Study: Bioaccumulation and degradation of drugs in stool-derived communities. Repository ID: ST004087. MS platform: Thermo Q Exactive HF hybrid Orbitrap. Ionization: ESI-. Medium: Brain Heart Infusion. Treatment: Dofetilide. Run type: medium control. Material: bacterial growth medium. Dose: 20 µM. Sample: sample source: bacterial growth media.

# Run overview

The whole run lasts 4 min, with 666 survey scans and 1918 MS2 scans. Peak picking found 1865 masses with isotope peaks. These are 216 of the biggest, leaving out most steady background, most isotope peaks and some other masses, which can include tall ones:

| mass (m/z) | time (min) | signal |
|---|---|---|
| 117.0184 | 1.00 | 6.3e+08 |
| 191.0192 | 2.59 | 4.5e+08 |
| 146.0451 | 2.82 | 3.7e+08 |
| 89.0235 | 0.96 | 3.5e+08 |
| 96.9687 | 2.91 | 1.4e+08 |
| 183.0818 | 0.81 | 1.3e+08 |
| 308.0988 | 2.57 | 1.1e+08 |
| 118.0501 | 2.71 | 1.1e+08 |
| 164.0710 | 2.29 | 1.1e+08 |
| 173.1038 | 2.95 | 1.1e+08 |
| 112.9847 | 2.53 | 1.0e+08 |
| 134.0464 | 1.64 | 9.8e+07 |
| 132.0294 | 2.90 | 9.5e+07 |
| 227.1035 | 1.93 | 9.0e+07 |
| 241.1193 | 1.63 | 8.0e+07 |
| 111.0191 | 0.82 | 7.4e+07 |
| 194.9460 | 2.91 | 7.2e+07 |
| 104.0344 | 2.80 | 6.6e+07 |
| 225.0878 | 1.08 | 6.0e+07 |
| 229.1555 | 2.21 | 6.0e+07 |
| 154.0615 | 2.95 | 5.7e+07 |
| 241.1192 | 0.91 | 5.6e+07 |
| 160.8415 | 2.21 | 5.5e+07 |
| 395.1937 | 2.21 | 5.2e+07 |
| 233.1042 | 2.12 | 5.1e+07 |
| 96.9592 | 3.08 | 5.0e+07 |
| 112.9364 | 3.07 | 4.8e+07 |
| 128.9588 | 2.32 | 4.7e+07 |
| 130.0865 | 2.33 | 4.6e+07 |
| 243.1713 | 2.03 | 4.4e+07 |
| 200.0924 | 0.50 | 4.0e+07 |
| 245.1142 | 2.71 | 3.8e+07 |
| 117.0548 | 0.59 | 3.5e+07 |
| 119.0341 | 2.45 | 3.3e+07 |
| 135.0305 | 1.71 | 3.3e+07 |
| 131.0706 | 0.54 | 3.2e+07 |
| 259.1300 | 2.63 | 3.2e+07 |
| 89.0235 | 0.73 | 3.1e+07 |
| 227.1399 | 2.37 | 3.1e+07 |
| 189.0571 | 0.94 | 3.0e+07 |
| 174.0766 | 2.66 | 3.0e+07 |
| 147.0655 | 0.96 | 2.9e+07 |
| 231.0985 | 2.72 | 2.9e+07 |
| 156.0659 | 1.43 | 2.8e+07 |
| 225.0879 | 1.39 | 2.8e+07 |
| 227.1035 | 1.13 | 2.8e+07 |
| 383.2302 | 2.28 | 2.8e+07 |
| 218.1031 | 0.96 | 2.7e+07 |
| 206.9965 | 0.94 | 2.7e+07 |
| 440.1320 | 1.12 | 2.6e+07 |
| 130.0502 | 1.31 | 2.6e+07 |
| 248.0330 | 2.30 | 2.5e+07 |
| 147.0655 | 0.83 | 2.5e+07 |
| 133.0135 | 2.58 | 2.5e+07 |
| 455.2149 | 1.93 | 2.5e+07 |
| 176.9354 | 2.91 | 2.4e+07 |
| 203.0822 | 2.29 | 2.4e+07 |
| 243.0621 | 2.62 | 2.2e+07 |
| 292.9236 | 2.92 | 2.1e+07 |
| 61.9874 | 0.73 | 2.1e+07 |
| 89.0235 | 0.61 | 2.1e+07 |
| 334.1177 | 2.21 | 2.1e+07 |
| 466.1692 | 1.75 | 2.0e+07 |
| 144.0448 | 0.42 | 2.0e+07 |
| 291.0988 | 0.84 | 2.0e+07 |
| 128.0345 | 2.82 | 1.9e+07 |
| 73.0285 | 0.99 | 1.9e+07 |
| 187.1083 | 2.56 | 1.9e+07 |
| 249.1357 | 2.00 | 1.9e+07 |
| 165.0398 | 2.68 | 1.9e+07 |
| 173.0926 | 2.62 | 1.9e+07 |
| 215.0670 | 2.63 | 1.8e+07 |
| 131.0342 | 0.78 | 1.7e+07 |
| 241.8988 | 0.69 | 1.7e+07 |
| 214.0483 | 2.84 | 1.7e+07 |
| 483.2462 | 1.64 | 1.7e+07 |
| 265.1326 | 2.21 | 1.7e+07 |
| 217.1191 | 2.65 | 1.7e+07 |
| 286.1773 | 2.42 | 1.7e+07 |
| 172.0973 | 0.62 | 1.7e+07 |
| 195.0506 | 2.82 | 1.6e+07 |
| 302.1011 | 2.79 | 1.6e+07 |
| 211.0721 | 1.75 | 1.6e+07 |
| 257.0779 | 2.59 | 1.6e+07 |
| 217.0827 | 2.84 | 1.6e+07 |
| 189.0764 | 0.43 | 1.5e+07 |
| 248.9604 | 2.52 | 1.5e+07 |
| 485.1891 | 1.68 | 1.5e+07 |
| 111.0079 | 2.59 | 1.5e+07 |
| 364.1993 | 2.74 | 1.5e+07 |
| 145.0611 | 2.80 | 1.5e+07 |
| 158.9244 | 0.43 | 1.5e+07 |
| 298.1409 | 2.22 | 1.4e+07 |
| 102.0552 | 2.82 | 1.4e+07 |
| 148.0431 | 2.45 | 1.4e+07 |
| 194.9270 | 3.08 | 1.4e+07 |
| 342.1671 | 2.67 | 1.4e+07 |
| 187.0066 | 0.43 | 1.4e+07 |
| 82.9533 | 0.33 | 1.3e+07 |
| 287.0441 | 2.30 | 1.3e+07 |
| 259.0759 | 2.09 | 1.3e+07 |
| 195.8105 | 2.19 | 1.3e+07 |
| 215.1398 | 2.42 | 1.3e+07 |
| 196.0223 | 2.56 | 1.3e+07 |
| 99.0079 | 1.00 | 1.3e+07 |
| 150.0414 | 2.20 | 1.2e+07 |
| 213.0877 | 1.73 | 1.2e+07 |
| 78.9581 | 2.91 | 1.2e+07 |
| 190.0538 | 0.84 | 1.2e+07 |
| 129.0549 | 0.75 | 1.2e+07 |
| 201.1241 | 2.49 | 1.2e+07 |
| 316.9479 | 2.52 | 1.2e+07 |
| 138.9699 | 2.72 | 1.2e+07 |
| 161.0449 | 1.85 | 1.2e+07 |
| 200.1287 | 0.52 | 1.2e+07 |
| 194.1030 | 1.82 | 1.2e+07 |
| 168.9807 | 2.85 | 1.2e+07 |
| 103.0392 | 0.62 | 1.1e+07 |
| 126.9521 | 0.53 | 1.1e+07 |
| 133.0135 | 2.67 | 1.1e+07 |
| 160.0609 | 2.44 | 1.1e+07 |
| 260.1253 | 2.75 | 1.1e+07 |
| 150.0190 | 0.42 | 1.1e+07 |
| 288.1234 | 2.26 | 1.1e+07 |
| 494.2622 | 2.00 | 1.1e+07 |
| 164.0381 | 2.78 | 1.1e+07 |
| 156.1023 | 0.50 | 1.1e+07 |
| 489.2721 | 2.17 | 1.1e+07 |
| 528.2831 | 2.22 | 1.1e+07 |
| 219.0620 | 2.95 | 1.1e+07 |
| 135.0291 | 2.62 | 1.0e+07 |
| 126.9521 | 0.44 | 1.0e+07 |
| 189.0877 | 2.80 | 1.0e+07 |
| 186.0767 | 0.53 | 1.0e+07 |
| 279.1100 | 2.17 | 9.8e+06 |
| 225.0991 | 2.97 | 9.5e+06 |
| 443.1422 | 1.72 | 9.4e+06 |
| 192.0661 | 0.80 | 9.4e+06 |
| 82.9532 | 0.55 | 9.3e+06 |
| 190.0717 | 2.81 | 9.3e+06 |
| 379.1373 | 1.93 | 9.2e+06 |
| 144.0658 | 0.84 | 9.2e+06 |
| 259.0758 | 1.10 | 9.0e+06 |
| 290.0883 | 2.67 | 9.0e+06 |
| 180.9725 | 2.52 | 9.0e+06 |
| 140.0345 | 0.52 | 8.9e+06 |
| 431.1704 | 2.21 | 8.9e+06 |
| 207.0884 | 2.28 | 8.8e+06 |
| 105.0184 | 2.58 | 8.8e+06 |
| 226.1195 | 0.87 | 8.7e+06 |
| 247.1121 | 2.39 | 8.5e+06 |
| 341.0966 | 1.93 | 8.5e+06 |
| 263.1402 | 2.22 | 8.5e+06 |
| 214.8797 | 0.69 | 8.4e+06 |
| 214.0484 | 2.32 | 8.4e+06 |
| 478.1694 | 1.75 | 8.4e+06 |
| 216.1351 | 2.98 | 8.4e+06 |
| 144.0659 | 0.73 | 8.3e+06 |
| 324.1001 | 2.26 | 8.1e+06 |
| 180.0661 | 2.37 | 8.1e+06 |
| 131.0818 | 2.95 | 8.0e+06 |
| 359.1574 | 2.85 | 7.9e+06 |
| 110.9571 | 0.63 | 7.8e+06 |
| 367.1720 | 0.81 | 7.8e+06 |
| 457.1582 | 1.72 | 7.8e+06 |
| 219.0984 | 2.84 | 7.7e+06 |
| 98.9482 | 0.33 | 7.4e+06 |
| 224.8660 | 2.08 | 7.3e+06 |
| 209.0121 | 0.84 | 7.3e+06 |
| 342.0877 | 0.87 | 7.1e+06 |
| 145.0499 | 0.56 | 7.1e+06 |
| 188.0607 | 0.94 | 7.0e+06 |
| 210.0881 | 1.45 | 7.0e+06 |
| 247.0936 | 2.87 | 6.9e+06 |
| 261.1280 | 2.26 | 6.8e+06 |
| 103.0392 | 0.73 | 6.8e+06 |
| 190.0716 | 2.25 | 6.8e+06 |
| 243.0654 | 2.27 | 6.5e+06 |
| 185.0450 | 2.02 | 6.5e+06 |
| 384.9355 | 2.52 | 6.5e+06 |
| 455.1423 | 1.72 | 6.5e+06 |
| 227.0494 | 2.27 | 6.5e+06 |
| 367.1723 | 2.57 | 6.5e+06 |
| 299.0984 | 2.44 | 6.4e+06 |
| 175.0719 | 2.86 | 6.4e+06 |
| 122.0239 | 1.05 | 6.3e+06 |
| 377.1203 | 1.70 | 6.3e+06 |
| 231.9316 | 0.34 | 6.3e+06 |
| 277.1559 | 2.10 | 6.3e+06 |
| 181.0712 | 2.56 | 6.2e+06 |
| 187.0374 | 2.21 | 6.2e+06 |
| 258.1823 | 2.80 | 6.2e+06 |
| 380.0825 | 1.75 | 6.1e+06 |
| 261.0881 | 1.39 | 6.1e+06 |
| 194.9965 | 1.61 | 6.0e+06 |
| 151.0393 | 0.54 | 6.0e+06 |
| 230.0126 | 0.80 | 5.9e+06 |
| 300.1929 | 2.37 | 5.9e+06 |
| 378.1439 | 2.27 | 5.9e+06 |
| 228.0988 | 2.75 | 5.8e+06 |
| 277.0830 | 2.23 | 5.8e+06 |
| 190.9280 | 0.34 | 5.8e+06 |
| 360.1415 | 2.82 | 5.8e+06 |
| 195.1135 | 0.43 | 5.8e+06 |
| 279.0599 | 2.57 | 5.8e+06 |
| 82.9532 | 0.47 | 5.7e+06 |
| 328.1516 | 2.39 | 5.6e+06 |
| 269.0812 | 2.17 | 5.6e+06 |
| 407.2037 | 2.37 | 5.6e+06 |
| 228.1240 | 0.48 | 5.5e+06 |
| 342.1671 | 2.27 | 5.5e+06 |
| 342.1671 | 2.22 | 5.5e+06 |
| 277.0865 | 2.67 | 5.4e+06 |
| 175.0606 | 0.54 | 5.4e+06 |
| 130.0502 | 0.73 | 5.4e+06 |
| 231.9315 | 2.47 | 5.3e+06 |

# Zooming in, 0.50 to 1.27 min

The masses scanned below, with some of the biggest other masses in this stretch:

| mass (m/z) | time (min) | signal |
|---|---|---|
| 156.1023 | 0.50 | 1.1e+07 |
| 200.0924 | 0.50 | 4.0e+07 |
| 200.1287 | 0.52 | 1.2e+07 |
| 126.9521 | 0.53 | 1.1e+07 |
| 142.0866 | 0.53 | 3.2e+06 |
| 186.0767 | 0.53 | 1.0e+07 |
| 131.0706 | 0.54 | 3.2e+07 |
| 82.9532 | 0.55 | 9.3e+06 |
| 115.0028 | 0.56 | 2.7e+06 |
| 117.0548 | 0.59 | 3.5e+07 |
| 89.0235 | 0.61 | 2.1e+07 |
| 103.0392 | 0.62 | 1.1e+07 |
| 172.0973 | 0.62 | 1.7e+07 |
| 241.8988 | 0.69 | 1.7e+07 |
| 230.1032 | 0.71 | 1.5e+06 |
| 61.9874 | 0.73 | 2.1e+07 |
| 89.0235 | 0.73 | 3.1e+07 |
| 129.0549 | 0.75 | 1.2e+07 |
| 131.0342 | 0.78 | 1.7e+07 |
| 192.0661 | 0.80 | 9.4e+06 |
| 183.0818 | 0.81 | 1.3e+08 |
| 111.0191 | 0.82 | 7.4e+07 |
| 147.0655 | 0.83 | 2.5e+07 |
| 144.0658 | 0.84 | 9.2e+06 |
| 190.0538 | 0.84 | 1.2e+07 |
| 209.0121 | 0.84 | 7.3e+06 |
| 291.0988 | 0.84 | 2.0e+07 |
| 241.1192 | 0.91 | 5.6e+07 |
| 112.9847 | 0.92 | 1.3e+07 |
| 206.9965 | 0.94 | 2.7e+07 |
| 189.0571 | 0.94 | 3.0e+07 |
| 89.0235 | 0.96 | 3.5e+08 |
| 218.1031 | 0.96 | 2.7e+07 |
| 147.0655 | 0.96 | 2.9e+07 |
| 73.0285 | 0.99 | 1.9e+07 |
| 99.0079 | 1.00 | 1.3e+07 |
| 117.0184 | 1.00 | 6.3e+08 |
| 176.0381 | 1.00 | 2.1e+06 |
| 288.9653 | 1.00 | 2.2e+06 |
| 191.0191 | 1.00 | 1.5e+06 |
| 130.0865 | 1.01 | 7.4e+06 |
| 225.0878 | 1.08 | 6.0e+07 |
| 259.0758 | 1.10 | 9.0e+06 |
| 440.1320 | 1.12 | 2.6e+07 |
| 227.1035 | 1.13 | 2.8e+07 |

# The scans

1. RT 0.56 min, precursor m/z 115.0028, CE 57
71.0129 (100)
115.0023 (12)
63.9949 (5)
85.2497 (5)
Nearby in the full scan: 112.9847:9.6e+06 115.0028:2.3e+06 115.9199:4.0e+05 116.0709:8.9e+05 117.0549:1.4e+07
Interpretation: Composition C4H3O4-; not identified further. A better scan would help confirm this. (p = 0.98).
Annotated peaks:
- 115.0023 = C4H3O4- precursor
- 71.0129 = C3H3O2- (CO2 lost)

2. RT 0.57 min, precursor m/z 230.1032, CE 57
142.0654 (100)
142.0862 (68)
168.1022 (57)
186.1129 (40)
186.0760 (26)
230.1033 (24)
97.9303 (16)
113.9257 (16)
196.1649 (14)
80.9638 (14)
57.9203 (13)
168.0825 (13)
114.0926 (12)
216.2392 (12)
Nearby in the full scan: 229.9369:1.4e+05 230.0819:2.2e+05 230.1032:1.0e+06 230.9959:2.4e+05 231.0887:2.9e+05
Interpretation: C10H16NO5-; most likely C10H17NO5 as [M-H]-. No structure assigned. (p = 0.72). Likely class: Carboxylic acids and derivatives.
Annotated peaks:
- 230.1033 = C10H16NO5- precursor
- 186.1129 = C9H16NO3- (CO2 lost)
- 186.0760 = C8H12NO4- (C2H4O lost)
- 168.1022 = C9H14NO2- (CH2O3 lost)
- 142.0862 = C7H12NO2- (C3H4O3 lost)
- 114.0926 = C6H12NO-

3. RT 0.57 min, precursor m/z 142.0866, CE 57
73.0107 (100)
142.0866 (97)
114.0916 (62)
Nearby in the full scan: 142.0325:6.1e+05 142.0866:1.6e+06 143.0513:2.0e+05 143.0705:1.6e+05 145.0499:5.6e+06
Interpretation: Ion formula probably C7H12NO2-. Possibly formed in the source.

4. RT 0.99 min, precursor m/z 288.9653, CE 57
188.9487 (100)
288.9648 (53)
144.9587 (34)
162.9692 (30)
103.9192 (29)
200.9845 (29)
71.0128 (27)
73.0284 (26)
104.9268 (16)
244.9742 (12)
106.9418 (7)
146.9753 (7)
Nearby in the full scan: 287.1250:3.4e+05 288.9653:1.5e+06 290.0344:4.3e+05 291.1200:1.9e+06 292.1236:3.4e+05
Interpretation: Likely inorganic or metal-containing ion. (p = 0.80)

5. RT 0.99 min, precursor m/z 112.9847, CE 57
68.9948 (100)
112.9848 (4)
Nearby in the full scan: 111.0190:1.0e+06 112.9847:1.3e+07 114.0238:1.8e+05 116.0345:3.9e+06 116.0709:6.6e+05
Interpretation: [M-H]- of C2HF3O2, probably Trifluoroacetic acid, O=C(O)C(F)(F)F. (p = 0.77). Likely class: Carboxylic acids and derivatives. A better scan would help confirm this.
Candidates for C2HF3O2 [M-H]-, with the chance of each:
- Trifluoroacetic acid, O=C(O)C(F)(F)F 0.77
- not listed 0.23
Annotated peaks:
- 112.9848 = C2F3O2- precursor
- 68.9948 = CF3- (CO2 lost)

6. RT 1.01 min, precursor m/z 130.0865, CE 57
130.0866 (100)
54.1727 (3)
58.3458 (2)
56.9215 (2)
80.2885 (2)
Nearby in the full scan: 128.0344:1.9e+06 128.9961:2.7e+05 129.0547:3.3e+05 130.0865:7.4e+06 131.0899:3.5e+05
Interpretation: Ion formula probably C6H12NO2-. A better scan would help confirm this.

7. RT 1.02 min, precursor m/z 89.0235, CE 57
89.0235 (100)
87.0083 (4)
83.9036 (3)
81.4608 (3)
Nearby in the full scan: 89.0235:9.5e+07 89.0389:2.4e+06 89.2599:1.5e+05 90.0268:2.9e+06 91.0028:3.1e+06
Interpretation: Composition C3H5O3-; not identified further. A better scan would help confirm this.

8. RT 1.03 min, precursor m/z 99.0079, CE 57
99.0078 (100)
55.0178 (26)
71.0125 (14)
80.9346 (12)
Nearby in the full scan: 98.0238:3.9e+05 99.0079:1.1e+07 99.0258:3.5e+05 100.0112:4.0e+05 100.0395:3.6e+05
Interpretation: C4H3O3-; most likely C4H4O3 as [M-H]-. No structure assigned. (p = 0.81).
Candidates for C4H4O3 [M-H]-, with the chance of each:
- Succinic anhydride, O=C1CCC(=O)O1 0.41
- 4-oxooxetane-2-carbaldehyde, O=CC1CC(=O)O1 0.04
- not listed 0.55
Annotated peaks:
- 99.0078 = C4H3O3- precursor
- 71.0125 = C3H3O2- (CO lost)
- 55.0178 = C3H3O- (CO2 lost)

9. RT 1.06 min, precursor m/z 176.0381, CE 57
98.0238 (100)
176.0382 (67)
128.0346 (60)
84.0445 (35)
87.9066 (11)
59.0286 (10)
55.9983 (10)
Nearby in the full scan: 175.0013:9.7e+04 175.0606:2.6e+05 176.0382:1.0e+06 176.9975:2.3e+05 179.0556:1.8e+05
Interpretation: [M-H]- of C6H11NO3S, probably N-formyl-l-methionine, CSCCC(NC=O)C(=O)O. (p = 0.74). Likely class: Carboxylic acids and derivatives.
Candidates for C6H11NO3S [M-H]-, with the chance of each:
- N-formyl-l-methionine, CSCCC(NC=O)C(=O)O 0.74
- not listed 0.26
Annotated peaks:
- 176.0382 = C6H10NO3S- precursor
- 128.0346 = C5H6NO3- (CH4S lost)
- 98.0238 = C4H4NO2- (C2H6OS lost)
- 84.0445 = C4H6NO- (C2H4O2S lost)

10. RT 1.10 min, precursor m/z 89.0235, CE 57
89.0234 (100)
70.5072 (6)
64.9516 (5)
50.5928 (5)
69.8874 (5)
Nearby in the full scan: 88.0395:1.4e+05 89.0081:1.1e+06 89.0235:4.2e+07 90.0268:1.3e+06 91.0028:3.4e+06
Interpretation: Composition C3H5O3-; not identified further. A better scan would help confirm this.

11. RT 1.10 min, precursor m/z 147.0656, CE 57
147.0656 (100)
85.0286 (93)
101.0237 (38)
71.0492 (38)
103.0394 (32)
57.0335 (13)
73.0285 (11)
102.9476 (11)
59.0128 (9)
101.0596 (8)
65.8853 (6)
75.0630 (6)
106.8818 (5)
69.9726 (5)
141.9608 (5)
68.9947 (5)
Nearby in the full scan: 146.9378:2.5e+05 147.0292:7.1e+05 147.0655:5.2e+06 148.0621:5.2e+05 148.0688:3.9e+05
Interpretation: Composition C6H11O4-; not identified further. (p = 1.00).
Annotated peaks:
- 147.0656 = C6H11O4- precursor
- 103.0394 = C4H7O3- (C2H4O lost)
- 101.0596 = C5H9O2- (CH2O2 lost)
- 101.0237 = C4H5O3- (C2H6O lost)
- 85.0286 = C4H5O2- (C2H6O2 lost)
- 73.0285 = C3H5O2- (C3H6O2 lost)
- 71.0492 = C4H7O- (C2H4O3 lost)
- 59.0128 = C2H3O2- (C4H8O2 lost)
- 57.0335 = C3H5O- (C3H6O3 lost)

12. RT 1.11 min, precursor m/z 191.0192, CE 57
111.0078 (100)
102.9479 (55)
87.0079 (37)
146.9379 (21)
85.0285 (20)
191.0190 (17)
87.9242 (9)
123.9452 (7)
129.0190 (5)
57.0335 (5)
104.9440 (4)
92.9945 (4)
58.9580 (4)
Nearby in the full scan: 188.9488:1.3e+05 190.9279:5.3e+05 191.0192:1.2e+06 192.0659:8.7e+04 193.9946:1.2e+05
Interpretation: Neutral formula C6H8O7 ([M-H]-); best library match Citric acid, SMILES O=C(O)CC(O)(CC(=O)O)C(=O)O.
Annotated peaks:
- 191.0190 = C6H7O7- precursor
- 129.0190 = C5H5O4- (CH2O3 lost)
- 111.0078 = C5H3O3- (CH4O4 lost)
- 87.0079 = C3H3O3-
- 85.0285 = C4H5O2-
- 57.0335 = C3H5O-

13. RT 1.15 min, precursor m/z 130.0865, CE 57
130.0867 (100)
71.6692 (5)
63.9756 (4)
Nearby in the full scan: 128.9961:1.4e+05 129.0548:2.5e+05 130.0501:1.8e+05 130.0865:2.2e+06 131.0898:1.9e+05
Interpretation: Ion formula probably C6H12NO2-. A better scan would help confirm this.

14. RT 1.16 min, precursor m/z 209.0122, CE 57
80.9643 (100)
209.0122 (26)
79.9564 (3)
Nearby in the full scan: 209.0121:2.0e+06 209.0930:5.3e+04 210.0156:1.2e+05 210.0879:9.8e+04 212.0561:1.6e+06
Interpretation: C6H9O6S-; most likely C6H10O6S as [M-H]-. No structure assigned. (p = 1.00).
Annotated peaks:
- 209.0122 = C6H9O6S- precursor
- 80.9643 = HO3S-

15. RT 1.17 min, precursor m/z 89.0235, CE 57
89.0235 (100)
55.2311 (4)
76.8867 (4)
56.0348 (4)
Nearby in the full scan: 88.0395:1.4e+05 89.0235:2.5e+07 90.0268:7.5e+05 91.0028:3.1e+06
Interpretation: Ion formula probably C3H5O3-. A better scan would help confirm this.

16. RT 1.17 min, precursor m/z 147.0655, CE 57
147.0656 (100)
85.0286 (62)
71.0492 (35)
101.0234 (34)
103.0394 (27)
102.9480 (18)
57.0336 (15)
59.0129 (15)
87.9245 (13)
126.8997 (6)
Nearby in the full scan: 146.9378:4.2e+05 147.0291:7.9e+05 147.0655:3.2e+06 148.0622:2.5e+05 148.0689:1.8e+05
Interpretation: Ion formula probably C6H11O4-. (p = 0.88).
Annotated peaks:
- 147.0656 = C6H11O4- precursor
- 103.0394 = C4H7O3- (C2H4O lost)
- 101.0234 = C4H5O3- (C2H6O lost)
- 85.0286 = C4H5O2- (C2H6O2 lost)
- 71.0492 = C4H7O- (C2H4O3 lost)
- 59.0129 = C2H3O2- (C4H8O2 lost)
- 57.0336 = C3H5O- (C3H6O3 lost)

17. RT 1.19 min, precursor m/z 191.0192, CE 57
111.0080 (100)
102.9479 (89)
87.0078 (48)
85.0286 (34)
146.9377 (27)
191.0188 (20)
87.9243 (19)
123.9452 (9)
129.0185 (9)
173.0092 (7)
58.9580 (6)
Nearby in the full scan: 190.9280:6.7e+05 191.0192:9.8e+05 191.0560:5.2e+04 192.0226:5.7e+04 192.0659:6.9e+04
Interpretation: Level 2: Citric acid | C6H8O7 | [M-H]- | C(=O)(O)C(O)(CC(=O)O)CC(=O)O. Class: Organic acids and derivatives / Carboxylic acids and derivatives.
Annotated peaks:
- 191.0188 = C6H7O7- precursor
- 173.0092 = C6H5O6- (H2O lost)
- 129.0185 = C5H5O4- (CH2O3 lost)
- 111.0080 = C5H3O3- (CH4O4 lost)
- 87.0078 = C3H3O3-
- 85.0286 = C4H5O2-

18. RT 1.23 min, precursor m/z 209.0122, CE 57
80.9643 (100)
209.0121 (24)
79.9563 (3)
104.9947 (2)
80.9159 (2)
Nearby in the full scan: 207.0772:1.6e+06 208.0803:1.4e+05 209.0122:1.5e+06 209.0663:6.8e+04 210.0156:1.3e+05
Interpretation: C6H9O6S-; most likely C6H10O6S as [M-H]-. No structure assigned. (p = 0.98).
Candidates for C6H10O6S [M-H]-, with the chance of each:
- CCOC(=O)C(=O)CCS(=O)(=O)O (in silico) 0.08
- 1-methoxy-1,4-dioxopentane-3-sulfonic acid, COC(=O)CC(C(C)=O)S(=O)(=O)O 0.03
- not listed 0.89
Annotated peaks:
- 209.0121 = C6H9O6S- precursor
- 80.9643 = HO3S-

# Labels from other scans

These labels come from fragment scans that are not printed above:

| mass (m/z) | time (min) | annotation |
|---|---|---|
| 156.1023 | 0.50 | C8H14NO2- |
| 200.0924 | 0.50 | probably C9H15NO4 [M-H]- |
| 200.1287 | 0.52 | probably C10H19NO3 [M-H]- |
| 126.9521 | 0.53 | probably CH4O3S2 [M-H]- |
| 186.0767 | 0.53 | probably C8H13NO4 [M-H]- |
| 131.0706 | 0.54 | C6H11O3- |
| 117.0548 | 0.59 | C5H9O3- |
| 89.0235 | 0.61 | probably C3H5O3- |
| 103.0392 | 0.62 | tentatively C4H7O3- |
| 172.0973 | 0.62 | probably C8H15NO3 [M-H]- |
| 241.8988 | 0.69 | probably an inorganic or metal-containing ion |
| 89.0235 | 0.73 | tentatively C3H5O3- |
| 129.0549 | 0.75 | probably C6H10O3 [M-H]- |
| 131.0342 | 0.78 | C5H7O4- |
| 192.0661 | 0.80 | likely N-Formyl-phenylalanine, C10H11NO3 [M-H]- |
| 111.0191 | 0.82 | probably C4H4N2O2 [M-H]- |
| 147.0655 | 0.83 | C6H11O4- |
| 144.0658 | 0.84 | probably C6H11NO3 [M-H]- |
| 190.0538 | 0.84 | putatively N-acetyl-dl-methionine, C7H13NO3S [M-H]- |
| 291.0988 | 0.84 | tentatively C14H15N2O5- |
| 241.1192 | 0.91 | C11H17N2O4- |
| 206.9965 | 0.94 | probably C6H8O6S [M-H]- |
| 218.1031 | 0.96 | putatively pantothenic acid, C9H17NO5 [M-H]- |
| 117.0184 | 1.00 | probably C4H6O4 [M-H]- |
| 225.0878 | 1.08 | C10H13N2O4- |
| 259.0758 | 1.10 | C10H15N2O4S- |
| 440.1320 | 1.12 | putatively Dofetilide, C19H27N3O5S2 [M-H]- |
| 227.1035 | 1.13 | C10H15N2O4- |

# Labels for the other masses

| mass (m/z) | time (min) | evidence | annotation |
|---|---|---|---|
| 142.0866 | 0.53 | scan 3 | tentatively C7H12NO2- |
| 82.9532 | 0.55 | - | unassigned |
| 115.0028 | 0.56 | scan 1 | probably C4H3O4- |
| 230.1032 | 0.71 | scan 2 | probably C10H17NO5 [M-H]- |
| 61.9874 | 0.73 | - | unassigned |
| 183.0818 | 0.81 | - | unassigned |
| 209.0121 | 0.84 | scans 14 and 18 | probably C6H10O6S [M-H]- |
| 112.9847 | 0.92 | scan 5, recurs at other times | likely Trifluoroacetic acid, C2HF3O2 [M-H]-, usually a lab contaminant (perhaps background, or a peak's tail) |
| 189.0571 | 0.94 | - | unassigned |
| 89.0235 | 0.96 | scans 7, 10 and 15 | probably C3H5O3- |
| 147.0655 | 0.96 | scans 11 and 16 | C6H11O4- |
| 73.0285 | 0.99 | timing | probably an in-source fragment of the molecule that gives 147.0655 (C6H11O4-) |
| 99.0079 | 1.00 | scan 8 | probably C4H4O3 [M-H]- |
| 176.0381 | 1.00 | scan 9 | likely N-formyl-l-methionine, C6H11NO3S [M-H]- |
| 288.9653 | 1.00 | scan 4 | probably an inorganic or metal-containing ion |
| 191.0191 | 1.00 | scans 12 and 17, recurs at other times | putatively Citric acid, C6H8O7 [M-H]- (perhaps background, or a peak's tail) |
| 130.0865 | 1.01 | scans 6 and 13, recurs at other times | tentatively C6H12NO2- (perhaps background, or a peak's tail) |